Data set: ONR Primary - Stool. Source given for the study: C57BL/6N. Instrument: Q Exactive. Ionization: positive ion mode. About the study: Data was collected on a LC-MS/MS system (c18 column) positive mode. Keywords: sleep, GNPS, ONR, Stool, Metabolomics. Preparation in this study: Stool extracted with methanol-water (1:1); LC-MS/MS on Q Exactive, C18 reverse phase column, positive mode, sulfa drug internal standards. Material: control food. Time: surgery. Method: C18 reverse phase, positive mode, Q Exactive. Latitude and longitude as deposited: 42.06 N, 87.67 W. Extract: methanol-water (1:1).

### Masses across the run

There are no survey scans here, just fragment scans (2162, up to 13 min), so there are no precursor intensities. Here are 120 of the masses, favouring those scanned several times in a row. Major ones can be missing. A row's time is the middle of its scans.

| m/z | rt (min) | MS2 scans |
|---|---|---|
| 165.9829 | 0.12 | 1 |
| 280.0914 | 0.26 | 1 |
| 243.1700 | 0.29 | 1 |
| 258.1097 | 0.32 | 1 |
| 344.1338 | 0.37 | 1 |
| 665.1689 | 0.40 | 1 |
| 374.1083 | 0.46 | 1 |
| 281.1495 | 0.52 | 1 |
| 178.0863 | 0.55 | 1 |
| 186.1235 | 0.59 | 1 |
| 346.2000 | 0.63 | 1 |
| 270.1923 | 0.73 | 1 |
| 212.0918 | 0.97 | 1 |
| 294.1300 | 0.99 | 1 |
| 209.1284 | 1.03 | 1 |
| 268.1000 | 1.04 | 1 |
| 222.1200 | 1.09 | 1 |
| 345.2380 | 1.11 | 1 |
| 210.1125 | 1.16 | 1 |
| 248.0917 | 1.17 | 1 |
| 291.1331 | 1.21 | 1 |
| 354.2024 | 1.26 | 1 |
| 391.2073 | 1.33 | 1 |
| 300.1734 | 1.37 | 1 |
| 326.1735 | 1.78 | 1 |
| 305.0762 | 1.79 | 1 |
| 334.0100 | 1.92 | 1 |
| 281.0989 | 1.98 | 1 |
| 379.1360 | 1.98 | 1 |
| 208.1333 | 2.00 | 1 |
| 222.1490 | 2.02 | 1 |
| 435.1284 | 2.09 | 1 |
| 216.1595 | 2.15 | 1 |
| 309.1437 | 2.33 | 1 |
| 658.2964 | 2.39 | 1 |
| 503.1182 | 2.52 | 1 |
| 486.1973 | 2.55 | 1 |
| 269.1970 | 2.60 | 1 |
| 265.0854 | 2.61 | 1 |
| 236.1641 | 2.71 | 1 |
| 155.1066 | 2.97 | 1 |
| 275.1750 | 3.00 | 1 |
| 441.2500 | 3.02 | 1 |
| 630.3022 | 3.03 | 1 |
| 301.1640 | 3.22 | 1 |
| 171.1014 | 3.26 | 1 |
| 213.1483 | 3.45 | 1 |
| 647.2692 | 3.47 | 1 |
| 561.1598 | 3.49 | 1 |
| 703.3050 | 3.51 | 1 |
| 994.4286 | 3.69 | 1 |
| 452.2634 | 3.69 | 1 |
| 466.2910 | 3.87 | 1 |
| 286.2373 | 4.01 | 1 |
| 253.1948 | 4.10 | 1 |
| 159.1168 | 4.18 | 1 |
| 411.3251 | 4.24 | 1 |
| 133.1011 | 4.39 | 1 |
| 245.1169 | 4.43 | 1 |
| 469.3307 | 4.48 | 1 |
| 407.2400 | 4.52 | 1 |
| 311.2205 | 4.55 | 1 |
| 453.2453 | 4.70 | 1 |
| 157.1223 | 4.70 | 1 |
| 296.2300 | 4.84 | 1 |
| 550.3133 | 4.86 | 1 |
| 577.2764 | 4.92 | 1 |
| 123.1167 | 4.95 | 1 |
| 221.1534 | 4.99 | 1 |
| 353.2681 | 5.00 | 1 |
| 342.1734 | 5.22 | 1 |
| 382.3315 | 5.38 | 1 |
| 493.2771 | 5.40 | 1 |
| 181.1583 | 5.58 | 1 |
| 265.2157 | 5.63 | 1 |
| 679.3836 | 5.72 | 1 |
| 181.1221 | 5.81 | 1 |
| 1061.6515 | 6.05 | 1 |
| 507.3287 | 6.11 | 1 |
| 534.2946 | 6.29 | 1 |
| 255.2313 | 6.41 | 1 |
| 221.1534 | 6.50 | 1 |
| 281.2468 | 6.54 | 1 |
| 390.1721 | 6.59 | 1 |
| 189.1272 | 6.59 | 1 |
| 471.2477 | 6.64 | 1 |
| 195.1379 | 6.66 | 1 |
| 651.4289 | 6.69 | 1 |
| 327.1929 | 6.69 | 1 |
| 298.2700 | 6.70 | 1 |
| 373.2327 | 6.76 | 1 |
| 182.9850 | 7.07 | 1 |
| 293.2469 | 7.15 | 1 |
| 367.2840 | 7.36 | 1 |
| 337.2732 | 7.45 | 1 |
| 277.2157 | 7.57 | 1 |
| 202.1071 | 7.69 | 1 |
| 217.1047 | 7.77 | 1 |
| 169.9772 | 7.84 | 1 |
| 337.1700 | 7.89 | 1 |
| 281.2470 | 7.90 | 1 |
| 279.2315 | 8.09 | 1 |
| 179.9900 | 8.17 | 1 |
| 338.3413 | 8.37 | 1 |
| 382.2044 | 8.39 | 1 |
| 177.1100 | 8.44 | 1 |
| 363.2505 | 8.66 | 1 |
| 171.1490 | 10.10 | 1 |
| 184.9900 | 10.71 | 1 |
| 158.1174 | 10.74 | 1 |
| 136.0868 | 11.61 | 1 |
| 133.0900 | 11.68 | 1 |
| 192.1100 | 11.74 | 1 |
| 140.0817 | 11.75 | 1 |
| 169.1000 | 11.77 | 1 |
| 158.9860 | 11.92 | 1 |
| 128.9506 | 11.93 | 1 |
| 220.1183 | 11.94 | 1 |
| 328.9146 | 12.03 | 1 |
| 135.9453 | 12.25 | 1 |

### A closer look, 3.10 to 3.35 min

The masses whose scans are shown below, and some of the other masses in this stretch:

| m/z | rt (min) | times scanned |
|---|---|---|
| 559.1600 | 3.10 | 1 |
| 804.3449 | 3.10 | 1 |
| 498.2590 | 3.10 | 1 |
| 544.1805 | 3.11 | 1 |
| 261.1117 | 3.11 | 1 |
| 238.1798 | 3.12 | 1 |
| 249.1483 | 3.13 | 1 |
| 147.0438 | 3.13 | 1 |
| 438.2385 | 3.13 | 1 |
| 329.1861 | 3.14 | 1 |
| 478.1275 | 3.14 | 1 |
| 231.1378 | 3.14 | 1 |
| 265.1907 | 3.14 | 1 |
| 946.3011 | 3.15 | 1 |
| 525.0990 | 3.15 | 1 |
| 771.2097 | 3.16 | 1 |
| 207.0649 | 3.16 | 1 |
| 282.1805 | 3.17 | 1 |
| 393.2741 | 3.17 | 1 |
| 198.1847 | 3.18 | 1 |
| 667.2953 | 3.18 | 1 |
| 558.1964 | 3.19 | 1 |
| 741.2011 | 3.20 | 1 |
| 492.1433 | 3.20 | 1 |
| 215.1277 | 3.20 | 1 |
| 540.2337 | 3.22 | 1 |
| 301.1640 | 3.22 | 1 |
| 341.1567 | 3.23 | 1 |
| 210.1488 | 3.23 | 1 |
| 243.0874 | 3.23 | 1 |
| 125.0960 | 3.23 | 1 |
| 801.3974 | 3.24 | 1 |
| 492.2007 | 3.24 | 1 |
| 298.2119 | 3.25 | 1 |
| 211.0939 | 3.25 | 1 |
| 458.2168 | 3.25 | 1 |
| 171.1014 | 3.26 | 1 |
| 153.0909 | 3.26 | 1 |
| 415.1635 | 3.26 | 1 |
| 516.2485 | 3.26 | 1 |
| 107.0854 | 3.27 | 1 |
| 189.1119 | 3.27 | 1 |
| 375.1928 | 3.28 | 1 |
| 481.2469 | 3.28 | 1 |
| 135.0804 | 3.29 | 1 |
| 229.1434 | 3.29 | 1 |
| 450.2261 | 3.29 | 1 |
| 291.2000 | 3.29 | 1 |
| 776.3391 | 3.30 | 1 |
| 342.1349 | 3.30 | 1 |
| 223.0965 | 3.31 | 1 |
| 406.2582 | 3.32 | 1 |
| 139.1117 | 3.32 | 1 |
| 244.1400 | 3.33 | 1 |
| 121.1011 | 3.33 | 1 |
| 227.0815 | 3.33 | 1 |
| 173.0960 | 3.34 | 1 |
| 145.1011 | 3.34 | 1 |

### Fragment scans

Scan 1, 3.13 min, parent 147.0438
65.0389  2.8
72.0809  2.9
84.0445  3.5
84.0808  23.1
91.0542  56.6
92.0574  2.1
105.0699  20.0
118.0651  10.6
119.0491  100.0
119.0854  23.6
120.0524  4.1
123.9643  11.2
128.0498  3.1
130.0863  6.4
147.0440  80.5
Losses from the precursor: CO to 119.0491. Fragments with one fitting formula: 91.0542 C7H7+, 84.0808 C5H10N+. No formula scored well. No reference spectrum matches.

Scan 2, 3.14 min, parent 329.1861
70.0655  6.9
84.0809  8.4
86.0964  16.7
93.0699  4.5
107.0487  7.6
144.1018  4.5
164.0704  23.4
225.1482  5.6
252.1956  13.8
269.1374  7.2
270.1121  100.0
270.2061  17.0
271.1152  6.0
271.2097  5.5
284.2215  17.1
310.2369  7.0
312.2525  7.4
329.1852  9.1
Best ion formula, uncertain: C19H25N2O3+.
Peaks: 70.0655 C4H8N+; 84.0809 C5H10N+; 86.0964 C5H12N+; 93.0699 C7H9+; 107.0487 C7H7O+; 144.1018 C7H14NO2+; 164.0704 C9H10NO2+; 225.1482 C13H21O3+; 270.1121 C16H16NO3+ (loss of C3H9N); 329.1852 C19H25N2O3+ precursor

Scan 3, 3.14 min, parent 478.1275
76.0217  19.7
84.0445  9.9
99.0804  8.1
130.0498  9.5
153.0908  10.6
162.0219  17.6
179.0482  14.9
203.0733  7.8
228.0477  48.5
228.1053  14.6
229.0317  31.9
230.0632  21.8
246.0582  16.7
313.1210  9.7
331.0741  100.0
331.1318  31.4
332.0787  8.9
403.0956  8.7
[M+H]+ of C21H23N3O8S; a weak lead is CC1=C(SCC(NC(=O)CCC(N)C(=O)O)C(=O)NCC(=O)O)C(=O)c2ccccc2C1=O or something close to it. Class: Carboxylic acids and derivatives. A better scan would help confirm this.
Chance of each structure for C21H23N3O8S [M+H]+: CC1=C(SCC(NC(=O)CCC(N)C(=O)O)C(=O)NCC(=O)O)C(=O)c2ccccc2C1=O 30%; CC1=C(SCC(NC(=O)C(N)CCC(=O)O)C(=O)NCC(=O)O)C(=O)c2ccccc2C1=O 10%; other 60%
Peaks: 76.0217 C2H6NS+; 84.0445 C4H6NO+; 99.0804 C6H11O+; 130.0498 C5H8NO3+; 153.0908 C9H13O2+; 162.0219 C5H8NO3S+; 203.0733 C9H15O3S+; 228.0477 C13H10NOS+; 228.1053 C11H18NO2S+; 229.0317 C13H9O2S+; 230.0632 C13H12NOS+; 246.0582 C13H12NO2S+; 331.0741 C16H15N2O4S+; 331.1318 C20H17N3O2+•; 403.0956 C19H19N2O6S+ (loss of C2H5NO2)

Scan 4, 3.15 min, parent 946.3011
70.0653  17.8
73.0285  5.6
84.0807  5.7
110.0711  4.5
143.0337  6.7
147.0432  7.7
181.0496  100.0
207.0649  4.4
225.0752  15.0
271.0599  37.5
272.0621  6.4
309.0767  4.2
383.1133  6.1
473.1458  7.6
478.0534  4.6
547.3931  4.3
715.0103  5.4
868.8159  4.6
Fragments with one fitting formula: 84.0807 C5H10N+, 73.0285 C3H5O2+, 70.0653 C4H8N+. No formula scored well. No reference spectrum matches.

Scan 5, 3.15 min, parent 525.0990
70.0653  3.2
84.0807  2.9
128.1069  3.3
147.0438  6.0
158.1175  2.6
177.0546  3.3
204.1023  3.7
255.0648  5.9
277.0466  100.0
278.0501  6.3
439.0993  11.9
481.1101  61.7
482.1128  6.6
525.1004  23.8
Likely Malonyldaidzin, O=C(O)CC(=O)OCC1OC(Oc2ccc3c(=O)c(-c4ccc(O)cc4)coc3c2)C(O)C(O)C1O or a close isomer (C24H22O12, [M+Na]+).
Chance of each structure for C24H22O12 [M+Na]+: Malonyldaidzin, O=C(O)CC(=O)OCC1OC(Oc2ccc3c(=O)c(-c4ccc(O)cc4)coc3c2)C(O)C(O)C1O 43%; O=C(O)CC(=O)OCC1OC(Oc2cc(O)c3c(=O)c(-c4ccccc4)coc3c2)C(O)C(O)C1O 7%; other 50%
Peaks: 147.0438 C9H7O2+; 255.0648 C15H11O4+; 277.0466 C15H10NaO4+; 439.0993 C21H20NaO9+ (loss of C3H2O3); 481.1101 C23H22NaO10+ (loss of CO2); 525.1004 C24H22NaO12+ precursor

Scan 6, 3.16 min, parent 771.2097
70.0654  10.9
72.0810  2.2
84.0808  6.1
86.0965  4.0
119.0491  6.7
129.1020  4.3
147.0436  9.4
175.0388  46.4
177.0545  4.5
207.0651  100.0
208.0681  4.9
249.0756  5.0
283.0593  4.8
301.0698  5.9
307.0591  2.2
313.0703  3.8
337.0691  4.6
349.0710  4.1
Fragments with one fitting formula: 84.0808 C5H10N+, 70.0654 C4H8N+. No formula scored well. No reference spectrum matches.

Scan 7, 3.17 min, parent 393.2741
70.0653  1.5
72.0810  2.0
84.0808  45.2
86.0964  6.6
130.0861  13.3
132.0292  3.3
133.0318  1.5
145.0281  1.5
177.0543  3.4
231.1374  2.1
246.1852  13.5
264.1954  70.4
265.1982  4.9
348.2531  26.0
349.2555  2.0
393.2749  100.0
Losses from the precursor: CH3NO to 348.2531. Formula candidates: C22H37N2O4+, score 0.75. If right, neutral C22H36N2O4, [M+H]+. Assuming C22H37N2O4+: assigned ions: 348.2531 C21H34NO3+, 264.1954 C16H26NO2+, 246.1852 C16H24NO+, 177.0543 C10H9O3+, 132.0292 C4H6NO4+, 130.0861 C6H12NO2+, 86.0964 C5H12N+, 84.0808 C5H10N+. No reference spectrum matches.

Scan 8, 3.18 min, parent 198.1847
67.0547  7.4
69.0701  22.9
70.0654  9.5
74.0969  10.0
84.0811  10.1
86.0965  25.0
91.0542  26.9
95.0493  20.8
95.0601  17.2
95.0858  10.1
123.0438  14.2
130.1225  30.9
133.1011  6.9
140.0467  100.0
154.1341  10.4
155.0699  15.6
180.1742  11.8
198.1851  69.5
Best ion formula, uncertain: C12H24NO+.
Peaks: 67.0547 C5H7+; 69.0701 C5H9+; 70.0654 C4H8N+; 74.0969 C4H12N+; 84.0811 C5H10N+; 86.0965 C5H12N+; 91.0542 C7H7+; 95.0493 C6H7O+; 95.0858 C7H11+; 130.1225 C7H16NO+ (loss of C5H8); 180.1742 C12H22N+ (loss of H2O); 198.1851 C12H24NO+ precursor

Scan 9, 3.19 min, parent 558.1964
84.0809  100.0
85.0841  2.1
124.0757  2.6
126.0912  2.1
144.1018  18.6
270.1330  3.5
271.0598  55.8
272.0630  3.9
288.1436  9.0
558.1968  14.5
Formula candidates: C28H32NO11+, score 0.86. Assuming C28H32NO11+: assigned ions: 288.1436 C13H22NO6+, 271.0598 C15H11O5+. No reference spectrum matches.

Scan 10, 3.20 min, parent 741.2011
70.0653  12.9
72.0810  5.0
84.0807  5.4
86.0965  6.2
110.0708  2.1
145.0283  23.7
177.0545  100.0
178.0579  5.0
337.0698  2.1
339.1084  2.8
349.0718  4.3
Fragments with one fitting formula: 86.0965 C5H12N+, 84.0807 C5H10N+, 70.0653 C4H8N+. No formula scored well. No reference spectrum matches.

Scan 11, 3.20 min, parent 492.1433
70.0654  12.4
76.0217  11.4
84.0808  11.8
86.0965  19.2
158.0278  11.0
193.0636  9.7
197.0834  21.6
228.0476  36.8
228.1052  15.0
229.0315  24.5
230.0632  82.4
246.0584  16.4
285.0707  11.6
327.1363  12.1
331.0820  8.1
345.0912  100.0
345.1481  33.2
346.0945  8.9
Likely metal adduct ion.

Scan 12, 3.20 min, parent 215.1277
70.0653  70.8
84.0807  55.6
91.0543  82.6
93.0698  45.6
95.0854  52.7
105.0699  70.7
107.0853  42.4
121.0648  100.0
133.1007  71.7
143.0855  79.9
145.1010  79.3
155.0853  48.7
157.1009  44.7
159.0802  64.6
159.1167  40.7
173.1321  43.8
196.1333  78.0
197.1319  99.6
Fragments with one fitting formula: 107.0853 C8H11+, 95.0854 C7H11+, 93.0698 C7H9+, 84.0807 C5H10N+, 70.0653 C4H8N+. No formula scored well. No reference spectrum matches.

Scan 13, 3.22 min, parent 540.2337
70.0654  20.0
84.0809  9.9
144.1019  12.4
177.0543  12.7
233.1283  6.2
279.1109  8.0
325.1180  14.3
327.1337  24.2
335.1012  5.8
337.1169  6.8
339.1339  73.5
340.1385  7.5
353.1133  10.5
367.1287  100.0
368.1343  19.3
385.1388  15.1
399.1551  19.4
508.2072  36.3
Best ion formula, uncertain: C28H34N3O8+.
Peaks: 70.0654 C4H8N+; 84.0809 C5H10N+; 144.1019 C7H14NO2+; 177.0543 C10H9O3+; 233.1283 C13H17N2O2+; 325.1180 C18H17N2O4+; 327.1337 C18H19N2O4+; 335.1012 C19H15N2O4+; 337.1169 C19H17N2O4+; 339.1339 C19H19N2O4+; 353.1133 C19H17N2O5+; 367.1287 C20H19N2O5+; 385.1388 C20H21N2O6+; 399.1551 C21H23N2O6+; 508.2072 C27H30N3O7+ (loss of CH4O)

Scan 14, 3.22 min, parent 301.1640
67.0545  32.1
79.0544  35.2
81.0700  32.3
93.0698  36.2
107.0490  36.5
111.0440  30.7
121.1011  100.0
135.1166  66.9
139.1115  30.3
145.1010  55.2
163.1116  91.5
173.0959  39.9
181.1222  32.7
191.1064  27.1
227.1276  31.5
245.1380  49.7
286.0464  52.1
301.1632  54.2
Losses from the precursor: C6H10O5 to 139.1115, C6H12O6 to 121.1011. Fragments with one fitting formula: 163.1116 C11H15O+, 139.1115 C9H15O+, 135.1166 C10H15+, 121.1011 C9H13+, 111.0440 C6H7O2+, 107.0490 C7H7O+, 93.0698 C7H9+, 81.0700 C6H9+, 79.0544 C6H7+, 67.0545 C5H7+. No formula scored well. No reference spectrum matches.

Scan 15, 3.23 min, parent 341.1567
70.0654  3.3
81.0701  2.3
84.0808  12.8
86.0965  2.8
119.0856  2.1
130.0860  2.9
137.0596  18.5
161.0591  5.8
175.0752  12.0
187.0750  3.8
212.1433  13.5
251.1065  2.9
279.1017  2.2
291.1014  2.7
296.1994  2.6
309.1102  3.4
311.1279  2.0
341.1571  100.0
Fragments with one fitting formula: 130.0860 C6H12NO2+, 119.0856 C9H11+, 86.0965 C5H12N+, 84.0808 C5H10N+, 81.0701 C6H9+, 70.0654 C4H8N+. No formula scored well. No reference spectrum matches.

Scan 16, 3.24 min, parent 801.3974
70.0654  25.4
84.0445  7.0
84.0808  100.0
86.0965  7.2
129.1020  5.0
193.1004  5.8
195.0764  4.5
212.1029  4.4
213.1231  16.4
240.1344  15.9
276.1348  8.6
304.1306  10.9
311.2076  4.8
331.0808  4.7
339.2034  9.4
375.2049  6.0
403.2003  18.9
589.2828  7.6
Fragments with one fitting formula: 86.0965 C5H12N+, 84.0808 C5H10N+, 84.0445 C4H6NO+, 70.0654 C4H8N+. No formula scored well. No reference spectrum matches.

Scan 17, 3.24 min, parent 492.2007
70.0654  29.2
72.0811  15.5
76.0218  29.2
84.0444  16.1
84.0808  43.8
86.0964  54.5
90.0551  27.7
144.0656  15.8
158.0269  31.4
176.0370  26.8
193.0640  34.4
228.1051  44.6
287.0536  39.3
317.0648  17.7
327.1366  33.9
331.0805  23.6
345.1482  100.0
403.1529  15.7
Best ion formula, uncertain: C20H34N3O9S+.
Peaks: 70.0654 C4H8N+; 72.0811 C4H10N+; 76.0218 C2H6NS+; 84.0444 C4H6NO+; 84.0808 C5H10N+; 86.0964 C5H12N+; 90.0551 C3H8NO2+; 144.0656 C6H10NO3+; 158.0269 C6H8NO2S+; 176.0370 C6H10NO3S+; 228.1051 C11H18NO2S+; 287.0536 C7H15N2O8S+; 317.0648 C8H17N2O9S+; 327.1366 C15H23N2O4S+; 331.0805 C9H19N2O9S+; 345.1482 C15H25N2O5S+; 403.1529 C17H27N2O7S+ (loss of C3H7NO2)

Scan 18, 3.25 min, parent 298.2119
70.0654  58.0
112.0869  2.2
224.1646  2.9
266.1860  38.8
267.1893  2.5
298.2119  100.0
Losses from the precursor: CH4O to 266.1860. Formula candidates: C15H28N3O3+, score 0.84. If right, neutral C15H27N3O3, [M+H]+. Assuming C15H28N3O3+: assigned ions: 266.1860 C14H24N3O2+, 224.1646 C13H22NO2+, 70.0654 C4H8N+. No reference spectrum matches.

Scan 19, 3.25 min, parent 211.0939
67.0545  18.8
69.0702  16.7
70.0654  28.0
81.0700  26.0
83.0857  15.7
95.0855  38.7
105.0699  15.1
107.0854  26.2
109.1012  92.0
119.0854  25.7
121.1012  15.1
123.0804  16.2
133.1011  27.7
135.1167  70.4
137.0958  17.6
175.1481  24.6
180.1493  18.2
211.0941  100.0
Fragments with one fitting formula: 109.1012 C8H13+, 95.0855 C7H11+, 83.0857 C6H11+, 81.0700 C6H9+, 70.0654 C4H8N+, 69.0702 C5H9+, 67.0545 C5H7+. No formula scored well. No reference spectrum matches.

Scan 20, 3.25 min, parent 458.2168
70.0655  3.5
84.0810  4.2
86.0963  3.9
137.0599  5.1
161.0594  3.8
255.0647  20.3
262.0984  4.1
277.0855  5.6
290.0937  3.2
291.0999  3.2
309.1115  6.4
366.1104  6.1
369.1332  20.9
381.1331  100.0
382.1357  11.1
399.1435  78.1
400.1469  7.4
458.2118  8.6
Losses from the precursor: C3H9N to 399.1435. Fragments with one fitting formula: 137.0599 C8H9O2+. No formula scored well. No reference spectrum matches.

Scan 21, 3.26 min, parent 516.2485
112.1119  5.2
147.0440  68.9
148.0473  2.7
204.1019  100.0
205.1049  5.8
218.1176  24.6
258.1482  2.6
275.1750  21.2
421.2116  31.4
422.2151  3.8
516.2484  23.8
Fragments with one fitting formula: 112.1119 C7H14N+. Formula candidates: C30H34N3O5+, score 0.39. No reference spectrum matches.

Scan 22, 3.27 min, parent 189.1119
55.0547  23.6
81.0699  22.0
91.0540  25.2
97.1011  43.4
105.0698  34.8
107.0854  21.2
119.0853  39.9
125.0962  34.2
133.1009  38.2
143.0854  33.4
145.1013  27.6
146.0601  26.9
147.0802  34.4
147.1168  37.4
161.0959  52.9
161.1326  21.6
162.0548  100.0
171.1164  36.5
Losses from the precursor: CH2O2 + H2O to 125.0962. Fragments with one fitting formula: 125.0962 C8H13O+, 97.1011 C7H13+, 81.0699 C6H9+, 55.0547 C4H7+. No formula scored well. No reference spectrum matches.

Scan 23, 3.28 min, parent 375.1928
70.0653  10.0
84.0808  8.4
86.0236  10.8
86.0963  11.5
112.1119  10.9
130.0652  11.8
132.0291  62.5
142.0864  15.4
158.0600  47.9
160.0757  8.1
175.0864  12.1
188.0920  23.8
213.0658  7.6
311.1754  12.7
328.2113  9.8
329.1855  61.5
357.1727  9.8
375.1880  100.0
Fragments with one fitting formula: 142.0864 C7H12NO2+, 130.0652 C9H8N+, 112.1119 C7H14N+, 86.0963 C5H12N+, 86.0236 C3H4NO2+, 84.0808 C5H10N+, 70.0653 C4H8N+. No formula scored well. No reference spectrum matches.

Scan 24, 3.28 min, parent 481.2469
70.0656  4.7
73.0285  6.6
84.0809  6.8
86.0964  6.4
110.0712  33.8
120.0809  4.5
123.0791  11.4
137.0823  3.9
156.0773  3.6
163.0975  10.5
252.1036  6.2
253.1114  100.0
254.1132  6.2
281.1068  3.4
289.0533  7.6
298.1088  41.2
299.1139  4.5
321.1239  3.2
Fragments with one fitting formula: 163.0975 C8H11N4+, 110.0712 C5H8N3+, 86.0964 C5H12N+, 84.0809 C5H10N+, 73.0285 C3H5O2+. Formula candidates: C23H37N4O5S+, score 0.12. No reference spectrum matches.

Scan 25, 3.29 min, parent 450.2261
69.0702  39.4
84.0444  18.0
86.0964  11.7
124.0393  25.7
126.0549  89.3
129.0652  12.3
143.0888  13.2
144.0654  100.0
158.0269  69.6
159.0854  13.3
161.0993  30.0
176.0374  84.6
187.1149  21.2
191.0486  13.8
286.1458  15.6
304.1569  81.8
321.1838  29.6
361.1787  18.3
Likely formula C19H35N3O7S ([M+H]+, ion C19H36N3O7S+).
Peaks: 69.0702 C5H9+; 84.0444 C4H6NO+; 86.0964 C5H12N+; 124.0393 C6H6NO2+; 126.0549 C6H8NO2+; 129.0652 C5H9N2O2+; 143.0888 C8H15S+; 144.0654 C6H10NO3+; 158.0269 C6H8NO2S+; 161.0993 C8H17OS+; 176.0374 C6H10NO3S+; 187.1149 C10H19OS+; 304.1569 C14H26NO4S+; 321.1838 C14H29N2O4S+; 361.1787 C16H29N2O5S+ (loss of C3H7NO2)

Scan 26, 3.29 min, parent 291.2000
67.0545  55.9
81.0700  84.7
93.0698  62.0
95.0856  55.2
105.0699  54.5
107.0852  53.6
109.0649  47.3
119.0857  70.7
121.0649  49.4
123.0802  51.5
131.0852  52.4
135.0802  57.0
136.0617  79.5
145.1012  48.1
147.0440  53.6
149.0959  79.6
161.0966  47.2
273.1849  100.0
Fragments with one fitting formula: 81.0700 C6H9+, 67.0545 C5H7+. No formula scored well. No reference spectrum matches.

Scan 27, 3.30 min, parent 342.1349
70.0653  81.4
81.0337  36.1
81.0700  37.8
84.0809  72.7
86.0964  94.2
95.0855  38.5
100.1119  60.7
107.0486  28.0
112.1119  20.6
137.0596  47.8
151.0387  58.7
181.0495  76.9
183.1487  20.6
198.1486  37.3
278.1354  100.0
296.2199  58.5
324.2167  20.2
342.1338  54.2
Fragments with one fitting formula: 112.1119 C7H14N+, 100.1119 C6H14N+, 95.0855 C7H11+, 86.0964 C5H12N+, 84.0809 C5H10N+, 81.0700 C6H9+, 81.0337 C5H5O+, 70.0653 C4H8N+. No formula scored well. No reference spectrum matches.

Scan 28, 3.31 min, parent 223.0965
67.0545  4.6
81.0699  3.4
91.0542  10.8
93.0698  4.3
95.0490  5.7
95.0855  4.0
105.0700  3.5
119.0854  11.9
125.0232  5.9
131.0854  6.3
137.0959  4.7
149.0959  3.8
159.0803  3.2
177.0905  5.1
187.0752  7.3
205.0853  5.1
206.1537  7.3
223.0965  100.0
Losses from the precursor: H2O to 205.0853, 2 H2O to 187.0752, CH2O2 to 177.0905, C5H8O4 to 91.0542. Fragments with one fitting formula: 149.0959 C10H13O+, 137.0959 C9H13O+, 131.0854 C10H11+, 125.0232 C6H5O3+, 119.0854 C9H11+, 105.0700 C8H9+, 95.0855 C7H11+, 95.0490 C6H7O+, 93.0698 C7H9+, 91.0542 C7H7+, 81.0699 C6H9+, 67.0545 C5H7+. No formula scored well. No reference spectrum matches.

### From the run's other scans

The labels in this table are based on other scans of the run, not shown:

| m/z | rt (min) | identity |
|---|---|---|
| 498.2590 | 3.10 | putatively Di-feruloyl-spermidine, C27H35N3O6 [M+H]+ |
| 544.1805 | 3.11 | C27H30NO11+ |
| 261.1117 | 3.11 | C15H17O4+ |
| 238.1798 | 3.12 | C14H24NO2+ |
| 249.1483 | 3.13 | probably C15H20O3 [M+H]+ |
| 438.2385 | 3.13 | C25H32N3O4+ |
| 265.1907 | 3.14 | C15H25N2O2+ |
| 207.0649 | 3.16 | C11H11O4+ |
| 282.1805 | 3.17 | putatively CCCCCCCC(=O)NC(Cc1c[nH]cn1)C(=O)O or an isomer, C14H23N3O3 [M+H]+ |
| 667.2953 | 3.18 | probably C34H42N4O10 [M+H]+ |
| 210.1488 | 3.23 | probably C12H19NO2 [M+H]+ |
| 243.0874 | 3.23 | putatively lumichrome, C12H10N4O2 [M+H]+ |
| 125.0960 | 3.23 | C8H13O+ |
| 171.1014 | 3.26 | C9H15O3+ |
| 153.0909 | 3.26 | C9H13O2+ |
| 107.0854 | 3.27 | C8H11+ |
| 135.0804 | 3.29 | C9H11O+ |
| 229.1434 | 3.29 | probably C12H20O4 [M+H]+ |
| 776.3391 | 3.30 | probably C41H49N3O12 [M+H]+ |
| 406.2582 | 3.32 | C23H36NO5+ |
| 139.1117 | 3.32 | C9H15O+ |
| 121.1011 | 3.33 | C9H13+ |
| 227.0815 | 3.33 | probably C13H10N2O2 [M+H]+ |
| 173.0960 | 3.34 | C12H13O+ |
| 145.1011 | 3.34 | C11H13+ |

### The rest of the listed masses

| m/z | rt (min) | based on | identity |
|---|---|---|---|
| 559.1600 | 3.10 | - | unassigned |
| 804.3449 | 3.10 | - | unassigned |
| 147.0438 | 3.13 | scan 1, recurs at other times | unassigned (perhaps background, or a peak's tail) |
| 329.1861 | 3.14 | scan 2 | tentatively C19H25N2O3+ |
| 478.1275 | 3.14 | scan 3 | tentatively CC1=C(SCC(NC(=O)CCC(N)C(=O)O)C(=O)NCC(=O)O)C(=O)c2ccccc2C1=O or an isomer, C21H23N3O8S [M+H]+ |
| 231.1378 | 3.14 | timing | probably [M+H-H2O]+ of the molecule that gives 249.1483 (C15H20O3) |
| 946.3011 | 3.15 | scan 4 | unassigned |
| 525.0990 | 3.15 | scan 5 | likely Malonyldaidzin or an isomer, C24H22O12 [M+Na]+ |
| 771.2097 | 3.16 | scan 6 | unassigned |
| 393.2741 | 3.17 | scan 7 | unassigned |
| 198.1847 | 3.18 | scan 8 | tentatively C12H24NO+ |
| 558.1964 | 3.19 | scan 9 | unassigned |
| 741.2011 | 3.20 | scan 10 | unassigned |
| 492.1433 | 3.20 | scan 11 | probably a metal adduct ion |
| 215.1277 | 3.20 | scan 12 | unassigned |
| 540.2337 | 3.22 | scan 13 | tentatively C28H34N3O8+ |
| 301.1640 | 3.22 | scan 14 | unassigned |
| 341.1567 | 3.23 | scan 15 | unassigned |
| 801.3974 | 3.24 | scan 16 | unassigned |
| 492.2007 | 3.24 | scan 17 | tentatively C20H34N3O9S+ |
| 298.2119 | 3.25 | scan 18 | unassigned |
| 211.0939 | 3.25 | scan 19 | unassigned |
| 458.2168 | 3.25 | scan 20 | unassigned |
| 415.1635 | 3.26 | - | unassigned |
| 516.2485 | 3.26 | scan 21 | unassigned |
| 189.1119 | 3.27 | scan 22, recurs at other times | unassigned (perhaps background, or a peak's tail) |
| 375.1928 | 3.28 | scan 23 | unassigned |
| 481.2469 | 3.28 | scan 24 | unassigned |
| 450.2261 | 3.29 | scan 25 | probably C19H35N3O7S [M+H]+ |
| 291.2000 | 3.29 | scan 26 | unassigned |
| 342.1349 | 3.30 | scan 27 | unassigned |
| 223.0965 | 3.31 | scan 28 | unassigned |
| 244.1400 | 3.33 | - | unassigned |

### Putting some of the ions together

- At 3.13 min, 2 masses probably come from one molecule, C15H20O3: 249.1483 [M+H]+ and 231.1378 [M+H-H2O]+.